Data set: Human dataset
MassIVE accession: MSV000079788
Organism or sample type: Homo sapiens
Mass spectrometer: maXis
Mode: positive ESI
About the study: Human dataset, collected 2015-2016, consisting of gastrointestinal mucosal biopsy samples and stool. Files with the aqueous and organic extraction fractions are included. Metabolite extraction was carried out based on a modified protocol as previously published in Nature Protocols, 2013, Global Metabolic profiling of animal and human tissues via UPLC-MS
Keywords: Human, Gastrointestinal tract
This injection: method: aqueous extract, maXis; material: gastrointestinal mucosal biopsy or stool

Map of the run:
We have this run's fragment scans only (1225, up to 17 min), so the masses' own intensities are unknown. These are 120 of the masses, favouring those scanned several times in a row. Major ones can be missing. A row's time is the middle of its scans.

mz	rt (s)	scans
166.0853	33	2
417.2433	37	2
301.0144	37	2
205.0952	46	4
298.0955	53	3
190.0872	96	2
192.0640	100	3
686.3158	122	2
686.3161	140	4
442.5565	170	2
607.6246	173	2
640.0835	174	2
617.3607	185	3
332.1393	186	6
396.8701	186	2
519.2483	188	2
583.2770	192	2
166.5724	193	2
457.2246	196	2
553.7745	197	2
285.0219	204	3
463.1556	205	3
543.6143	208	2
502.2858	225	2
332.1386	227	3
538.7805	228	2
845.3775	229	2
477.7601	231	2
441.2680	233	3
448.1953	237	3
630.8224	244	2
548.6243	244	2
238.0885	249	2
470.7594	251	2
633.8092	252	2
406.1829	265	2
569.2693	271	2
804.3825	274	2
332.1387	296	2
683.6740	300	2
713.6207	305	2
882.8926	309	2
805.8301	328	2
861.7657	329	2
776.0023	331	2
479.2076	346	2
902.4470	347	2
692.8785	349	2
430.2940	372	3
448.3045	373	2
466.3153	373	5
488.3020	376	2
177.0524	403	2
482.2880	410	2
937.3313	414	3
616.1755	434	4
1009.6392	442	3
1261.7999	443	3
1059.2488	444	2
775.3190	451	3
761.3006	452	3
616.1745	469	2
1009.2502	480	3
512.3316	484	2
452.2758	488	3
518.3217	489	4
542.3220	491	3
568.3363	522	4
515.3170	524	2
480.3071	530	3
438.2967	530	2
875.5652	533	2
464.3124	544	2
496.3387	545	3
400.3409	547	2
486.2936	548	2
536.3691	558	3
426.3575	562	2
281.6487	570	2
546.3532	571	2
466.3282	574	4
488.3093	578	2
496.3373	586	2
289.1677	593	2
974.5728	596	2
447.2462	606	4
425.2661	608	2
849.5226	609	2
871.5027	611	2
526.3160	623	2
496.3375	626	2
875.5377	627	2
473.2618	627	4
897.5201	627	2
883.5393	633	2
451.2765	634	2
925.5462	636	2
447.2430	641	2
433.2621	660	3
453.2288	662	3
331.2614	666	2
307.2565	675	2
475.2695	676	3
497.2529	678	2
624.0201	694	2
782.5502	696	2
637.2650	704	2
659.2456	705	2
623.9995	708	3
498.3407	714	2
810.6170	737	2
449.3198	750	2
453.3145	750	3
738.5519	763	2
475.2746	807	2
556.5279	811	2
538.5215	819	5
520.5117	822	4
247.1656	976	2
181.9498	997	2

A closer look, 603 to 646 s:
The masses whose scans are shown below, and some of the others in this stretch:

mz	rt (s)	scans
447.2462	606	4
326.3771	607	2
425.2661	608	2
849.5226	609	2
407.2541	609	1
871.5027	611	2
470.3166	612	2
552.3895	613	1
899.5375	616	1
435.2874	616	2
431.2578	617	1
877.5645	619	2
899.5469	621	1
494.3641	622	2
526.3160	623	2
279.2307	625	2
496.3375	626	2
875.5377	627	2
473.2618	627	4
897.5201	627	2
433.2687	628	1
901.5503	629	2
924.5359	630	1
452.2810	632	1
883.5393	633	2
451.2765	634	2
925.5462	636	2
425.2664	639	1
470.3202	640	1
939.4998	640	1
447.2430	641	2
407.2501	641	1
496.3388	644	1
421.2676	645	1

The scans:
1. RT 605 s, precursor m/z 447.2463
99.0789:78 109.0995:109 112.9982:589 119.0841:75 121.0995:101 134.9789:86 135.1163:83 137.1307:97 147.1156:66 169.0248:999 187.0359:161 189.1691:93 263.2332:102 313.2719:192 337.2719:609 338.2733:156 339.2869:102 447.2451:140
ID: Tentatively CCCCCCCCCCCCCCCC(=O)OCC(O)COP(=O)(O)OC or a related isomer (C20H41O7P, [M+Na]+). Confidence 0.54.

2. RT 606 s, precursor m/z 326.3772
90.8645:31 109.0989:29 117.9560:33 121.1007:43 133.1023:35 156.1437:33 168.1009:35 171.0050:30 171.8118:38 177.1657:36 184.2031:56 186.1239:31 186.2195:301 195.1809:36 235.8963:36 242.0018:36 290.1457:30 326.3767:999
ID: Tentatively Didecyl-dimethylammonium, CCCCCCCCCC[N+](C)(C)CCCCCCCCCC or a related isomer (C22H48N, [M]+).

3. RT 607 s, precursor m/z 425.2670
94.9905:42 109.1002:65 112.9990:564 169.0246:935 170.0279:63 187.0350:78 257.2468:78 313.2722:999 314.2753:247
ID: Elutes with scan 1, and together they fit one molecule, C20H41O7P, as [M+Na]+ there and [M+H]+ here. Tentatively CCCCCCCCCCCCCCCC(=O)OCC(O)COP(=O)(O)OC or a related isomer (C20H41O7P, [M+H]+). Confidence 0.61. Likely class: Glycerophospholipids.

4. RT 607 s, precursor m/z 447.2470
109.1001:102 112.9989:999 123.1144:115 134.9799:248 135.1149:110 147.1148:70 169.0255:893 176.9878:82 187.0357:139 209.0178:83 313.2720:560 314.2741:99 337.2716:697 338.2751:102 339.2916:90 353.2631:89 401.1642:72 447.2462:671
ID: Tentatively CCCCCCCCCCCCCCCC(=O)OCC(O)COP(=O)(O)OC or a related isomer (C20H41O7P, [M+Na]+). Confidence 0.55.

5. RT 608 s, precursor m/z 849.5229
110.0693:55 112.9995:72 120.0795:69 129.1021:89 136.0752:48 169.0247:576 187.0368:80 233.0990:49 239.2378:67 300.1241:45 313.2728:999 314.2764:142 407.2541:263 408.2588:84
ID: Likely formula C20H41O7P ([2M+H]+, ion C40H83O14P2+). This ion alone may not settle the call. Confidence 0.79.

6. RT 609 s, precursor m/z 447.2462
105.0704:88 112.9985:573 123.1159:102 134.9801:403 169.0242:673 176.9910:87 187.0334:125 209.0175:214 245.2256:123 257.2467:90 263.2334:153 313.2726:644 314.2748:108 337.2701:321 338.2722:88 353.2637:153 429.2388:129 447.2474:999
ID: Tentatively CCCCCCCCCCCCCCCC(=O)OCC(O)COP(=O)(O)OC or a related isomer (C20H41O7P, [M+Na]+). Confidence 0.53.

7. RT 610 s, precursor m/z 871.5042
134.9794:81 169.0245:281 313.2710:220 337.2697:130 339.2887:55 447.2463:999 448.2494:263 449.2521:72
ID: Elutes with scan 1, and the two masses fit one molecule, C20H41O7P, as [M+Na]+ there and [2M+Na]+ here. Tentatively CCCCCCCCCCCCCCCC(=O)OCC(O)COP(=O)(O)OC or a related isomer (C20H41O7P, [2M+Na]+). This ion alone may not settle the call. Confidence 0.55.

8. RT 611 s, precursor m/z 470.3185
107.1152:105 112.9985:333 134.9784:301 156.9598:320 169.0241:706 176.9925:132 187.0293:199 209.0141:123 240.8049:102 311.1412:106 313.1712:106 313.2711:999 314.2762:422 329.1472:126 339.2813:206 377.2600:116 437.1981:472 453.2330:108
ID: Tentative composition C22H49NO7P+. A better scan would help confirm this.

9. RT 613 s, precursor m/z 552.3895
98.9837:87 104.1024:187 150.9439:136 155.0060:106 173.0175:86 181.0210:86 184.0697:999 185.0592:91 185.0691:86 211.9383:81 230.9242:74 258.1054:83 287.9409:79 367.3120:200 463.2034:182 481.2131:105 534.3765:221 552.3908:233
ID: Precursor loses H2O to 534.3765.

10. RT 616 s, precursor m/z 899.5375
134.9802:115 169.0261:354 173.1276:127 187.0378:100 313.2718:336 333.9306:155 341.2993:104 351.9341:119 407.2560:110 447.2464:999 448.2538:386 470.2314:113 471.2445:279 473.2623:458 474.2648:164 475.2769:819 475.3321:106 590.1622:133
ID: Tentative composition C46H84KO14+. This ion alone may not settle the call. Confidence 0.62.

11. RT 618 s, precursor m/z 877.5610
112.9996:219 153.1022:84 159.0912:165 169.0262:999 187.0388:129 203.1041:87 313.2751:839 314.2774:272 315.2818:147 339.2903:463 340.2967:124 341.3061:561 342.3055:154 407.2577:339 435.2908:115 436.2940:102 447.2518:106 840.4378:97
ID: By mass alone: 153.1022 C8H13N2O+.

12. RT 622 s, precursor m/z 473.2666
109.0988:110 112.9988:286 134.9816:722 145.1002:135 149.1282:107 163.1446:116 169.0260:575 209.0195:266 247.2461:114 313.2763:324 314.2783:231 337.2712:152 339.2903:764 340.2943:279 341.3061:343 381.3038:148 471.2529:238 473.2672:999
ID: By mass alone: 145.1002 C11H13+.

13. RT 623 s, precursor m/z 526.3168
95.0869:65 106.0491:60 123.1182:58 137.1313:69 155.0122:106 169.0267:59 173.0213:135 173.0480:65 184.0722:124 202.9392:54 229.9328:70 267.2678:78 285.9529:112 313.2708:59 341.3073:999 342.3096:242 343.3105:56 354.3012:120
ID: Tentative composition C24H49NO9P+. A better scan would help confirm this.

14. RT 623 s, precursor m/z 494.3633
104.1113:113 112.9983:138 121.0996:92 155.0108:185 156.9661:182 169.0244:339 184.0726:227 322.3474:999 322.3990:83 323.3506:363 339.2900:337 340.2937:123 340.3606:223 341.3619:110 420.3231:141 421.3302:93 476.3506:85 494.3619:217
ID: A weak lead: LPE O-20:1, C25H52NO6P, [M+H]+. A better scan would help confirm this. Confidence 0.55.

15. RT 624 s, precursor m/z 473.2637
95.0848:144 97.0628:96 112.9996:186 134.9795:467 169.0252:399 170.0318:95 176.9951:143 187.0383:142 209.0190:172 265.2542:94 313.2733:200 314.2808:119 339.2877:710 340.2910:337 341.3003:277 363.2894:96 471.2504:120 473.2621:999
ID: Tentative composition C22H43NaO7P+. Confidence 0.59.
Candidates for C22H43O7P [M+Na]+, with the chance of each: CCCCCCCCC=CCCCCCCCC(=O)OCC(O)COP(=O)(O)OC, p=40%; CCCCCCCCC=CCCCCCCCC(=O)OC(CO)COP(=O)(O)OC, p=4%; none of these, p=56%

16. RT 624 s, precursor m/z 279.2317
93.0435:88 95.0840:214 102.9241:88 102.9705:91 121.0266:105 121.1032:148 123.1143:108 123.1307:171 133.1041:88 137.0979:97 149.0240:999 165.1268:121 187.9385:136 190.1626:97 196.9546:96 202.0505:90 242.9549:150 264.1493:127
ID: Tentative composition C18H31O2+. Much of the strong signal is not assigned to this ion.

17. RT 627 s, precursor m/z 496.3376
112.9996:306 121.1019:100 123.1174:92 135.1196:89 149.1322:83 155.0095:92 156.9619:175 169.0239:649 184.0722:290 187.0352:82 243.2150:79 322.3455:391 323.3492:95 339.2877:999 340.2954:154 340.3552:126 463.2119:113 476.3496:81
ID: By mass alone: 149.1322 C11H17+, 123.1174 C9H15+, 121.1019 C9H13+. Candidate ion formulas, none certain: C24H51NO7P+, score 0.30.

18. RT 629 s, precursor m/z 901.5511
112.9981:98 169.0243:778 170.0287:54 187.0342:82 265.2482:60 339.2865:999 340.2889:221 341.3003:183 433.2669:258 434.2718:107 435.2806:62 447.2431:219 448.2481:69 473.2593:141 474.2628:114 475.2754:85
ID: Tentative composition C44H87O14P2+. This ion alone may not settle the call. Confidence 0.63.

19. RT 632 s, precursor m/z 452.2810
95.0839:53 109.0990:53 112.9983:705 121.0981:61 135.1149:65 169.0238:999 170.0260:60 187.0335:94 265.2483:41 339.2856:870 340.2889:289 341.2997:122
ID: Likely formula C22H43O7P ([M+H]+, ion C22H44O7P+). The selected precursor is its M+1 isotope peak. Confidence 0.72.

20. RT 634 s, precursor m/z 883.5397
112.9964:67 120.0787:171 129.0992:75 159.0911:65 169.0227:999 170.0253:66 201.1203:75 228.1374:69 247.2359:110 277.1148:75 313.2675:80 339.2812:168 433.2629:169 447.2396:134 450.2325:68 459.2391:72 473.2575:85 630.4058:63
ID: Tentative composition C46H85KO11P+. This ion alone may not settle the call. Much of the strong signal is not assigned to this ion.

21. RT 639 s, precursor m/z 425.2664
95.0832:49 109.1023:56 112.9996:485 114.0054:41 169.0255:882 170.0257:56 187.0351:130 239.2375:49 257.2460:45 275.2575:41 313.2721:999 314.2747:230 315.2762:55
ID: Tentatively CCCCCCCCCCCCCCCC(=O)OCC(O)COP(=O)(O)OC or a related isomer (C20H41O7P, [M+H]+). Confidence 0.60.

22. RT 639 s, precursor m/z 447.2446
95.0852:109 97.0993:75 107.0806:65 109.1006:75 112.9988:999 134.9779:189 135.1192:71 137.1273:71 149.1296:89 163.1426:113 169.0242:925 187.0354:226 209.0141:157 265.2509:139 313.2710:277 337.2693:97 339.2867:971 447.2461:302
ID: Likely formula C20H41O7P ([M+Na]+, ion C20H41NaO7P+). This ion alone may not settle the call. Confidence 0.84.

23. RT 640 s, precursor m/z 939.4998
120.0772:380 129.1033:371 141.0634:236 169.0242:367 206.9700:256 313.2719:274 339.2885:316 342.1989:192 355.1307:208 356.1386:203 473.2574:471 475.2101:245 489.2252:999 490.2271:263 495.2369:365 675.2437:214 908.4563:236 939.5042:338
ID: Precursor loses CH5N to 908.4563.

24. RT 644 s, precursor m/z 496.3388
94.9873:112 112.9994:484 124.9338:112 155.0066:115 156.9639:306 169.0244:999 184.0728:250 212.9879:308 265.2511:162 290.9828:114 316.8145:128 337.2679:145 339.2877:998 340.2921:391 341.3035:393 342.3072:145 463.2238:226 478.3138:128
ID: Unassigned.

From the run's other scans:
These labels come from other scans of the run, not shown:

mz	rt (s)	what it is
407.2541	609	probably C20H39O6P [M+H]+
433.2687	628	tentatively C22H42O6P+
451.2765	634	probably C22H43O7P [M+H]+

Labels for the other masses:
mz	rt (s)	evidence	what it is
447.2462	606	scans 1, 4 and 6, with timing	probably [M+Na]+ of the molecule that gives 425.2661 (tentatively CCCCCCCCCCCCCCCC(=O)OCC(O)COP(=O)(O)OC or an isomer)
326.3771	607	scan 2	tentatively Didecyl-dimethylammonium or an isomer, C22H48N [M]+, usually a lab contaminant
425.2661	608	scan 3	tentatively CCCCCCCCCCCCCCCC(=O)OCC(O)COP(=O)(O)OC or an isomer, C20H41O7P [M+H]+
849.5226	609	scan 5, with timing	probably [2M+H]+ of the molecule that gives 425.2661 (tentatively CCCCCCCCCCCCCCCC(=O)OCC(O)COP(=O)(O)OC or an isomer)
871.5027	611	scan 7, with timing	probably [2M+Na]+ of the molecule that gives 425.2661 (tentatively CCCCCCCCCCCCCCCC(=O)OCC(O)COP(=O)(O)OC or an isomer)
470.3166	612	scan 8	tentatively C22H49NO7P+
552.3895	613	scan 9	unassigned
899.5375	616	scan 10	tentatively C46H84KO14+
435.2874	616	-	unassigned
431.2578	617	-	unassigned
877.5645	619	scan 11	unassigned
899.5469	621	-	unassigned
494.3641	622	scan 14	tentatively LPE O-20:1, C25H52NO6P [M+H]+
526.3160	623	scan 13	tentatively C24H49NO9P+
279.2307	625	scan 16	tentatively C18H31O2+ (the spectrum may be mixed)
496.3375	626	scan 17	unassigned
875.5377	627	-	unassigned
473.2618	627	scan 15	tentatively C22H43NaO7P+
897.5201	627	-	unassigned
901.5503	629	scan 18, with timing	probably [2M+H]+ of the molecule that gives 451.2765 (C22H43O7P)
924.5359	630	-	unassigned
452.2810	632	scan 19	perhaps an isotope peak of C22H44O7P+
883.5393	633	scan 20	tentatively C46H85KO11P+ (the spectrum may be mixed)
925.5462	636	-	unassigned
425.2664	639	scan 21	tentatively CCCCCCCCCCCCCCCC(=O)OCC(O)COP(=O)(O)OC or an isomer, C20H41O7P [M+H]+
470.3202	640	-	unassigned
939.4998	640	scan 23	unassigned
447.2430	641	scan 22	probably C20H41O7P [M+Na]+
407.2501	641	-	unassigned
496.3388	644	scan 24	unassigned
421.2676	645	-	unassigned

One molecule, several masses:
- At 608 s, 4 masses probably come from one molecule, tentatively CCCCCCCCCCCCCCCC(=O)OCC(O)COP(=O)(O)OC or an isomer (C20H41O7P): 425.2661 [M+H]+, 447.2462 [M+Na]+, 849.5226 [2M+H]+ and 871.5027 [2M+Na]+.
- At 634 s, 2 masses probably come from one molecule, C22H43O7P: 451.2765 [M+H]+ and 901.5503 [2M+H]+.